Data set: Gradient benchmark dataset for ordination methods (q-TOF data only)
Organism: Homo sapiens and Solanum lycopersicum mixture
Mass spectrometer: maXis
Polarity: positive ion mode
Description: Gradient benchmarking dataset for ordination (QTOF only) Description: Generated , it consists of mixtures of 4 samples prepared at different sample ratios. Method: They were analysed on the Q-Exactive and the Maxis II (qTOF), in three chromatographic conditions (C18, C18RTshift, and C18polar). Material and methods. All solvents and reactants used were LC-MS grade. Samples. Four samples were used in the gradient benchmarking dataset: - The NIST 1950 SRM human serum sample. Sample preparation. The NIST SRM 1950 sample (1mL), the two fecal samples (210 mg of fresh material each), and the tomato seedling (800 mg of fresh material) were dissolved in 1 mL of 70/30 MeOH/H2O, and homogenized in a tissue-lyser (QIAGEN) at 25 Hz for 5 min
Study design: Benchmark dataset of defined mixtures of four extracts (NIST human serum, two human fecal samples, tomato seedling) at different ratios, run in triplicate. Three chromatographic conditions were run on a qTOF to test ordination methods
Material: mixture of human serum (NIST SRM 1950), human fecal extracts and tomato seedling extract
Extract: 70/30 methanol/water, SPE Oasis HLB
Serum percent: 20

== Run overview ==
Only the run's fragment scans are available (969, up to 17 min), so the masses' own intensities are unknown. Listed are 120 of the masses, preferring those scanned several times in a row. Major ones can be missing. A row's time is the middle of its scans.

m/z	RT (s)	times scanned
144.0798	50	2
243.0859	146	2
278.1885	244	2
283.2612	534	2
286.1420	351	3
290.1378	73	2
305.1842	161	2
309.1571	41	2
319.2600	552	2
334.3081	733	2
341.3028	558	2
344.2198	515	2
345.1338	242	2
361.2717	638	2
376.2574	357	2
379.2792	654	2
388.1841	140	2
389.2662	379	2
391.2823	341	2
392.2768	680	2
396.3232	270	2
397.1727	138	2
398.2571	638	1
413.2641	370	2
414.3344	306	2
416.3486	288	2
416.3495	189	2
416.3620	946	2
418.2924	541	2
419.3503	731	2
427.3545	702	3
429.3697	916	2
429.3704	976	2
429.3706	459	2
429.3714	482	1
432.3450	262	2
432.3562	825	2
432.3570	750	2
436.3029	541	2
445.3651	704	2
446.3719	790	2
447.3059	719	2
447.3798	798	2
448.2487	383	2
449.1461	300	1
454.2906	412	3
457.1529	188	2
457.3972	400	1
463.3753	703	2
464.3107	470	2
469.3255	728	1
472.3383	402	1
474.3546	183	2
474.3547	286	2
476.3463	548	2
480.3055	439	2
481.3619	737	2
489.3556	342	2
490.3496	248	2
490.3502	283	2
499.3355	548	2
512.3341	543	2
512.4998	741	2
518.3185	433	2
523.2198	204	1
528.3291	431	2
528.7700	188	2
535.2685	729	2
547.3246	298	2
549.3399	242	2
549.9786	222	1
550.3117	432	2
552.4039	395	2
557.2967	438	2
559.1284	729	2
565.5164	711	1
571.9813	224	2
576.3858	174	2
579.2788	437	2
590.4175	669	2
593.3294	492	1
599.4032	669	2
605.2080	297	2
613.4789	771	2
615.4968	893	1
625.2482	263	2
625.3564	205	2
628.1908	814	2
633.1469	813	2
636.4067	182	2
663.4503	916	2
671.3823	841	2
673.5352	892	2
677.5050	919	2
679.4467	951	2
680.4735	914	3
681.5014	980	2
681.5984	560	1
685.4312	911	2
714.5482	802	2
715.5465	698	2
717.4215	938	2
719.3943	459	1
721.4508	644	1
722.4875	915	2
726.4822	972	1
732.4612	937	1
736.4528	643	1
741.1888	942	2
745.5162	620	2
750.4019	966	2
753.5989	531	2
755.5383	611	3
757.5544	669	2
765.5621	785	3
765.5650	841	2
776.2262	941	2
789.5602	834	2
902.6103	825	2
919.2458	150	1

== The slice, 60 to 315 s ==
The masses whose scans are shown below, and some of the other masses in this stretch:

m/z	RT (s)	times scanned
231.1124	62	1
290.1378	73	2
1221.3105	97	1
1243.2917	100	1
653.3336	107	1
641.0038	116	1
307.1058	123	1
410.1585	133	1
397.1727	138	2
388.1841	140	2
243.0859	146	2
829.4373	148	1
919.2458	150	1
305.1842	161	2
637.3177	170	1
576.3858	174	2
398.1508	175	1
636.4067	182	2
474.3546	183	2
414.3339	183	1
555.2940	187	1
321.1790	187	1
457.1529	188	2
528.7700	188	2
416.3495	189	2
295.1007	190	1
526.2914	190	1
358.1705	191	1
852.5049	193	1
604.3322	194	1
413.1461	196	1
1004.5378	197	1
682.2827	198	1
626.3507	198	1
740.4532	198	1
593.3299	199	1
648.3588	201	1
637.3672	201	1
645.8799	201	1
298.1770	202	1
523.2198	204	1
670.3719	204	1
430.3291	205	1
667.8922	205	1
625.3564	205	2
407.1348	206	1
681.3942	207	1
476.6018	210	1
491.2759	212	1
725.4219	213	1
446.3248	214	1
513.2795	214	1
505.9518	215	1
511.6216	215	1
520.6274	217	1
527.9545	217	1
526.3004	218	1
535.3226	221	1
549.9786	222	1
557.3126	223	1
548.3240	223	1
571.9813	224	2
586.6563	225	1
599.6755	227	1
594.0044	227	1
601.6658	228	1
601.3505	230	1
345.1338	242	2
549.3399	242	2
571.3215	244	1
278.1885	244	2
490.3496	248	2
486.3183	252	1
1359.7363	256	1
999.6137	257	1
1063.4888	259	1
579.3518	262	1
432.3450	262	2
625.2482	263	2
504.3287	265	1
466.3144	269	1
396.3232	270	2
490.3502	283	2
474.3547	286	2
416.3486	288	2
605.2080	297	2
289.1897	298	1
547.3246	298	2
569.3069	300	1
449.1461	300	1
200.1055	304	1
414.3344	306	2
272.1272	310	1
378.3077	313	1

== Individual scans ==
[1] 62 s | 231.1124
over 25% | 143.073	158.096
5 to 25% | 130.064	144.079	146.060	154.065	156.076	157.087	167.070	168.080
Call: C13H14N2O2, seen as [M+H]+. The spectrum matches Tetrahydroharman-3-carboxylic acid, CC1NC(C(=O)O)Cc2c1[nH]c1ccccc21 (MSI level 2).
Peaks: 130.064 C9H8N+ indolylmethyl (quinolinium) | 143.073 C10H9N+• | 146.060 C9H8NO+ loss of C4H7NO | 154.065 C11H8N+ loss of C2H7NO2 | 158.096 C11H12N+ loss of C2H3NO2 | 168.080 C12H10N+ loss of CH5NO2

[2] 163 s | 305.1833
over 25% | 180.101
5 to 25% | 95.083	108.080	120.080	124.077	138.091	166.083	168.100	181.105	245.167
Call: The ion is C17H25N2O3+. Estimated probability 0.98.
Peaks: 108.080 C7H10N+ | 120.080 C8H10N+ | 138.091 C8H12NO+ | 180.101 C10H14NO2+

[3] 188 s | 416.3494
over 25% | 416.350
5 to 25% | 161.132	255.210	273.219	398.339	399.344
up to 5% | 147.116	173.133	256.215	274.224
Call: The ion is C27H46NO2+. May be an in-source fragment. Estimated probability 1.00.
Peaks: 147.116 C11H15+ | 161.132 C12H17+ | 173.133 C13H17+ | 255.210 C19H27+ | 398.339 C27H44NO+ loss of H2O | 416.350 C27H46NO2+ precursor

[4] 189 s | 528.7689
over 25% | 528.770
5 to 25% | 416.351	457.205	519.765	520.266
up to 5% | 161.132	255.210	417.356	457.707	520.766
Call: Low-mass fragments fit 161.132 C12H17+.

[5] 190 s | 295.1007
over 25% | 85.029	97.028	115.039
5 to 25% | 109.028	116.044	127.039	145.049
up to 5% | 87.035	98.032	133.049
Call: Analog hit: Trehalose | OCC1OC(OC2OC(CO)C(O)C(O)C2O)C(O)C(O)C1O | [M+H-H2O]+ | delta -30.0106 | -CH2O. Ion formula C11H19O9+. The link is tentative.
Peaks: 85.029 C4H5O2+ | 97.028 C5H5O2+ | 109.028 C6H5O2+ | 115.039 C5H7O3+ | 127.039 C6H7O3+ | 133.049 C5H9O4+ | 145.049 C6H9O4+

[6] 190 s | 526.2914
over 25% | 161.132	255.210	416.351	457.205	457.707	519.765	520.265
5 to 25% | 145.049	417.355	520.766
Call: Low-mass fragments fit 161.132 C12H17+.

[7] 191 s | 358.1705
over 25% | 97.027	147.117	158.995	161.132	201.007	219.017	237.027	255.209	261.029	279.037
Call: Likely calcium adduct ion: CaC10H30N4O7+. Estimated probability 0.55.

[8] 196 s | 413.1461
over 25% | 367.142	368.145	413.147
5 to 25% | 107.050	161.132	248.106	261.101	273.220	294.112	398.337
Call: C25H21N2O4+; most likely C25H20N2O4 as [M+H]+. No structure assigned. Estimated probability 0.78.
Peaks: 107.050 C7H7O+ | 248.106 C17H14NO+ | 261.101 C17H13N2O+ | 294.112 C18H16NO3+ | 367.142 C24H19N2O2+ loss of CH2O2 | 413.147 C25H21N2O4+ precursor

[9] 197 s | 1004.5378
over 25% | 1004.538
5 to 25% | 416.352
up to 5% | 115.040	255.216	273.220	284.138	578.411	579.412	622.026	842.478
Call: C49H82NO20+; most likely C49H81NO20 as [M+H]+. No structure assigned. Estimated probability 0.73.
Peaks: 115.040 C8H5N+• | 273.220 C19H29O+ | 416.352 C27H46NO2+ | 579.412 C33H57NO7+• | 842.478 C47H70O13+• | 1004.538 C49H82NO20+ precursor

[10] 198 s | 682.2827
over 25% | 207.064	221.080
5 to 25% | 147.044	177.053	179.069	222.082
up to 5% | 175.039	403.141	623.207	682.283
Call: Tentative composition C37H40N5O8+. Another ion of the same compound would help confirm this. Estimated probability 0.55.
Peaks: 147.044 C9H7O2+ | 179.069 C8H9N3O2+• | 207.064 C11H11O4+ | 221.080 C12H13O4+ | 682.283 C37H40N5O8+ precursor

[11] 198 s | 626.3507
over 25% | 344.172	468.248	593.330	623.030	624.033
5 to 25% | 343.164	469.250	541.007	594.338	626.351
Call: Tentative composition C32H52NO11+. This scan alone may not settle the call.

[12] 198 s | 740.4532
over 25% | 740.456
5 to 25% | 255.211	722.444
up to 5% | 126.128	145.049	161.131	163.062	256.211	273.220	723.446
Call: C39H66NO12+; most likely C39H65NO12 as [M+H]+. No structure assigned. Estimated probability 0.89.
Peaks: 126.128 C8H16N+ | 145.049 C6H9O4+ | 161.131 C12H17+ | 163.062 C9H9NO2+• | 255.211 C19H27+ | 273.220 C19H29O+ | 722.444 C39H64NO11+ loss of H2O | 740.456 C39H66NO12+ precursor

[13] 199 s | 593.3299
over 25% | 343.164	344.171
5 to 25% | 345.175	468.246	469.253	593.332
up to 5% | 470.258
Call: C33H45N4O6+; most likely C33H44N4O6 as [M+H]+. No structure assigned. Estimated probability 0.74.
Peaks: 343.164 C19H23N2O4+ | 344.171 C19H24N2O4+• | 468.246 C26H34N3O5+ | 593.332 C33H45N4O6+ precursor
Chance of each structure for C33H44N4O6 [M+H]+: CCC1=C(C)C(Cc2[nH]c(C=C3N=C(CC4NC(=O)C(C)C4CC)C(C)=C3CCC(=O)O)c(CCC(=O)O)c2C)NC1=O (in silico), p=16% | not listed, p=84%

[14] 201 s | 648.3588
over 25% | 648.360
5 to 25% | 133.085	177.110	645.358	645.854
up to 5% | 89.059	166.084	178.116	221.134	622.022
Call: Low-mass fragments fit 133.085 C6H13O3+, 89.059 C4H9O2+. Possible markers: 133.085 (polyethylene glycol unit), 89.059 (polyethylene glycol unit).

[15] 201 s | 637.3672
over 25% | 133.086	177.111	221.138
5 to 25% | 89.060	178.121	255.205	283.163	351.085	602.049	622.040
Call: Low-mass fragments fit 133.086 C6H13O3+, 89.060 C4H9O2+. Possible markers: 133.086 (polyethylene glycol unit), 89.060 (polyethylene glycol unit).

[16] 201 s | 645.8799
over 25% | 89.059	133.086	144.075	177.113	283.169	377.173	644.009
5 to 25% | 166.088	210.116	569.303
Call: Low-mass fragments fit 133.086 C6H13O3+, 89.059 C4H9O2+. Possible markers: 133.086 (polyethylene glycol unit), 89.059 (polyethylene glycol unit).

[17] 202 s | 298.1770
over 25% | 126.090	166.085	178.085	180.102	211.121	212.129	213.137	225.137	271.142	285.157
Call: No annotation.

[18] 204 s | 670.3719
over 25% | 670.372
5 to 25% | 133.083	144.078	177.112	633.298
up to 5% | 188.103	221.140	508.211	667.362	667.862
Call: Tentative composition C32H57NNaO12+. Another ion of the same compound would help confirm this.

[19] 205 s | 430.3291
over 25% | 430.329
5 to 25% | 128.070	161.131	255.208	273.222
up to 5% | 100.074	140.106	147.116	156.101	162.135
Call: Tentative composition C27H44NO3+. This scan alone may not settle the call. Estimated probability 0.89.
Peaks: 128.070 C6H10NO2+ | 140.106 C8H14NO+ | 147.116 C11H15+ | 156.101 C8H14NO2+ | 430.329 C27H44NO3+ precursor

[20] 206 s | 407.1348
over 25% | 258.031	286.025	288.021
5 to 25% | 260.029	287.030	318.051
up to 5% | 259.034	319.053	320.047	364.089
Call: Best structure, with high confidence: Amlodipine metabolite M9, CCOC(=O)c1c(COCCN)nc(C)c(C(=O)OC)c1-c1ccccc1Cl (C20H23ClN2O5, [M+H]+). Some main peaks are unassigned, so the spectrum may be mixed.

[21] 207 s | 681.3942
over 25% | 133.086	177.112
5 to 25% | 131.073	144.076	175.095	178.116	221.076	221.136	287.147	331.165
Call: Low-mass fragments fit 144.076 C5H10N3O2+, 133.086 C6H13O3+. Possible markers: 133.086 (polyethylene glycol unit).

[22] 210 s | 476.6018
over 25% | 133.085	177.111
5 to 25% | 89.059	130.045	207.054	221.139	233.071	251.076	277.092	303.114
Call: Low-mass fragments fit 89.059 C4H9O2+. Possible markers: 89.059 (polyethylene glycol unit).

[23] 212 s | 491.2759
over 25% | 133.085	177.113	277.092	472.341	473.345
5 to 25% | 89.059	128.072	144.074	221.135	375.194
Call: Low-mass fragments fit 133.085 C6H13O3+. Possible markers: 133.085 (polyethylene glycol unit).

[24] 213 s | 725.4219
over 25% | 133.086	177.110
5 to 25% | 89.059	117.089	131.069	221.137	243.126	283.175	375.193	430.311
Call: Low-mass fragments fit 133.086 C6H13O3+, 89.059 C4H9O2+. Possible markers: 133.086 (polyethylene glycol unit), 89.059 (polyethylene glycol unit).

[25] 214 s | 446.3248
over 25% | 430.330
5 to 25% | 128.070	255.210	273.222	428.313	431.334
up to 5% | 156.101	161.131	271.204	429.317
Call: The ion is C27H44NO4+.

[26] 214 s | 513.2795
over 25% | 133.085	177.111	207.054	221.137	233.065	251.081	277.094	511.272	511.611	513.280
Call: No confident match or formula.

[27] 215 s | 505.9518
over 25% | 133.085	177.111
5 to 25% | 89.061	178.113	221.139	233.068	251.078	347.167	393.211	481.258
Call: No confident match or formula.

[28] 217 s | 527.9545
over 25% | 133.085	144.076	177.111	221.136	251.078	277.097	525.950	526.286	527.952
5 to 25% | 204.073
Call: Low-mass fragments fit 144.076 C5H10N3O2+.

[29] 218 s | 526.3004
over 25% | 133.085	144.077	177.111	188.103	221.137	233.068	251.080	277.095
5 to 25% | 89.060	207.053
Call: Low-mass fragments fit 144.077 C5H10N3O2+, 89.060 C4H9O2+. Possible markers: 89.060 (polyethylene glycol unit).

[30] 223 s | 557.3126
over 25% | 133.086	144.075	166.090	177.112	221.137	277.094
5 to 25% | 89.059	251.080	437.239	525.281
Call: Low-mass fragments fit 133.086 C6H13O3+, 89.059 C4H9O2+. Possible markers: 133.086 (polyethylene glycol unit), 89.059 (polyethylene glycol unit).

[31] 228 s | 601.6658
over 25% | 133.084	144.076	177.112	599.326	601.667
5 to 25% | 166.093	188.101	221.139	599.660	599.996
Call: Low-mass fragments fit 144.076 C5H10N3O2+.

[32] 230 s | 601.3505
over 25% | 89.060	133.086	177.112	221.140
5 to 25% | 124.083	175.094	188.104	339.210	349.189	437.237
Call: Low-mass fragments fit 133.086 C6H13O3+, 89.060 C4H9O2+. Possible markers: 133.086 (polyethylene glycol unit), 89.060 (polyethylene glycol unit).

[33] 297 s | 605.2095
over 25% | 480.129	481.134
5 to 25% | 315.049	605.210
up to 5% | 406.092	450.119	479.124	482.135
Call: Formula candidates: C32H33N2O10+ 0.12.

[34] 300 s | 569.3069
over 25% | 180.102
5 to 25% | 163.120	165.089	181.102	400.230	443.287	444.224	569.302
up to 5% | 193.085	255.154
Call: C32H42N4NaO4+; most likely C32H42N4O4 as [M+Na]+. No structure assigned. Another ion of the same compound would help confirm this. Estimated probability 0.74.
Peaks: 163.120 C8H16N2Na+ | 165.089 C8H14NaO2+ | 180.102 C10H14NO2+ | 193.085 C11H13O3+ | 444.224 C25H31N3NaO3+

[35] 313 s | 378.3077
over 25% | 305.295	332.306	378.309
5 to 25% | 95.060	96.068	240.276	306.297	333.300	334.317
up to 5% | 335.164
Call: C22H40N3O2+; most likely C22H39N3O2 as [M+H]+. No structure assigned. Estimated probability 0.94.
Peaks: 95.060 C5H7N2+ | 305.295 C20H37N2+ loss of C2H3NO2 | 332.306 C21H38N3+ loss of CH2O2 | 378.309 C22H40N3O2+ precursor
Chance of each structure for C22H39N3O2 [M+H]+: CCCCCCCCCCCCCCCC1NC(C(=O)O)Cc2[nH]cnc21 (in silico), p=19% | not listed, p=81%

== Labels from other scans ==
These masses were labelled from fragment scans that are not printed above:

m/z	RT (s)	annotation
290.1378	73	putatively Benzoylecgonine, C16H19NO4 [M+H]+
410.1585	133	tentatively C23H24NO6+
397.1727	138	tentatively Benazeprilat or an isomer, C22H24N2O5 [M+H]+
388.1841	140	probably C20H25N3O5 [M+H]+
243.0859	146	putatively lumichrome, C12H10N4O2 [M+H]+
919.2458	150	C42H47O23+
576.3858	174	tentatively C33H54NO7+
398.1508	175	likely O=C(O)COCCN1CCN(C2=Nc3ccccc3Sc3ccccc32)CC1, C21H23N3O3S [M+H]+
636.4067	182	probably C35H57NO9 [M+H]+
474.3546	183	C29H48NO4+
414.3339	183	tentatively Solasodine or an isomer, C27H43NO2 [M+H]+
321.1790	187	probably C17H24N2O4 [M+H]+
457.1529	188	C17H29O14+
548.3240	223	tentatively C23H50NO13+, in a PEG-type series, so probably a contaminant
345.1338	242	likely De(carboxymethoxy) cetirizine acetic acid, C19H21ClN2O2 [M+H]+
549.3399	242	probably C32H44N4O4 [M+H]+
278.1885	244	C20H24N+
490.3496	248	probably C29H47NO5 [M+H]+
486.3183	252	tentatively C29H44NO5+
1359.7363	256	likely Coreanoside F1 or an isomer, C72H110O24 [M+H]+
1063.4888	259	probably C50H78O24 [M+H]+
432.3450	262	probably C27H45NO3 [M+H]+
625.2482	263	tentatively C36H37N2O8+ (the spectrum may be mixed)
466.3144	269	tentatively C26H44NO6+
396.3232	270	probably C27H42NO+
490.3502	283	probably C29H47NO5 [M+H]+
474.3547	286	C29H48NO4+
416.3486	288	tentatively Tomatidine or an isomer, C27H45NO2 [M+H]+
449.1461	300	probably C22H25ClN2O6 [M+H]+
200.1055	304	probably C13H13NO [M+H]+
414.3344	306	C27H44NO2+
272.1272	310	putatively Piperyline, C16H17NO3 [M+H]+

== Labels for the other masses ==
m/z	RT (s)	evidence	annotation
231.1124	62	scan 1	putatively Tetrahydroharman-3-carboxylic acid, C13H14N2O2 [M+H]+
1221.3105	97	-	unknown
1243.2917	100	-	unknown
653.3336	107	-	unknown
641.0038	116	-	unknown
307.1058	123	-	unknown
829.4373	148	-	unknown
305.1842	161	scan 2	C17H25N2O3+
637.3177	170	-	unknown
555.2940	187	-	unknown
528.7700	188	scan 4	unknown
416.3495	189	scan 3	C27H46NO2+
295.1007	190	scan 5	C11H19O9+
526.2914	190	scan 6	unknown
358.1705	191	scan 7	probably a calcium adduct ion
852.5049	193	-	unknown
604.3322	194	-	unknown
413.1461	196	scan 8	probably C25H20N2O4 [M+H]+
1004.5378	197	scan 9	probably C49H81NO20 [M+H]+
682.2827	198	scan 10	tentatively C37H40N5O8+
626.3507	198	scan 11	tentatively C32H52NO11+
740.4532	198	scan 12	probably C39H65NO12 [M+H]+
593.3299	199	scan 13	probably C33H44N4O6 [M+H]+
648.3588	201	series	likely an ethoxylated polymer, in a series with steps of C2H4O
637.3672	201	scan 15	unknown
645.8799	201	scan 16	unknown
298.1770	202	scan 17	unknown
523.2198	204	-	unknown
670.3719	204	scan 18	tentatively C32H57NNaO12+, in a PEG-type series, so probably a contaminant
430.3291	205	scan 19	tentatively C27H44NO3+
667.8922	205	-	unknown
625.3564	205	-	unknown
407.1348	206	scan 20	likely Amlodipine metabolite M9, C20H23ClN2O5 [M+H]+ (the spectrum may be mixed)
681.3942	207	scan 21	unknown
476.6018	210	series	likely an ethoxylated polymer, in a series with steps of C2H4O
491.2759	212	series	likely an ethoxylated polymer, in a series with steps of C2H4O
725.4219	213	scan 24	unknown
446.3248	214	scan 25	probably C27H44NO4+
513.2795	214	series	likely an ethoxylated polymer, in a series with steps of C2H4O
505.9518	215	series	likely an ethoxylated polymer, in a series with steps of C2H4O
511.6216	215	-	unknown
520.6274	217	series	likely an ethoxylated polymer, in a series with steps of C2H4O
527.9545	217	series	likely an ethoxylated polymer, in a series with steps of C2H4O
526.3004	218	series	likely an ethoxylated polymer, in a series with steps of C2H4O
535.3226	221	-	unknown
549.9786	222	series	likely an ethoxylated polymer, in a series with steps of C2H4O
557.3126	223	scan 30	unknown
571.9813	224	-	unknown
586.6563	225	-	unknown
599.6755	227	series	likely an ethoxylated polymer, in a series with steps of C2H4O
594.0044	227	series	likely an ethoxylated polymer, in a series with steps of C2H4O
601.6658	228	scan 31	unknown
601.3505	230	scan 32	unknown
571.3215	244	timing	probably [M+Na]+ of the molecule that gives 549.3399 (C32H44N4O4)
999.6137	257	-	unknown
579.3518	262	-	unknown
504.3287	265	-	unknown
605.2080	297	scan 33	unknown
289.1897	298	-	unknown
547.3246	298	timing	probably [M+H]+ of the molecule that gives 569.3069 (C32H42N4O4)
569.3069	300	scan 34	probably C32H42N4O4 [M+Na]+
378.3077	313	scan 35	probably C22H39N3O2 [M+H]+

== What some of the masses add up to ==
- At 242 s, 2 masses probably come from one molecule, C32H44N4O4: 549.3399 [M+H]+ and 571.3215 [M+Na]+.
- At 300 s, 2 masses probably come from one molecule, C32H42N4O4: 569.3069 [M+Na]+ and 547.3246 [M+H]+.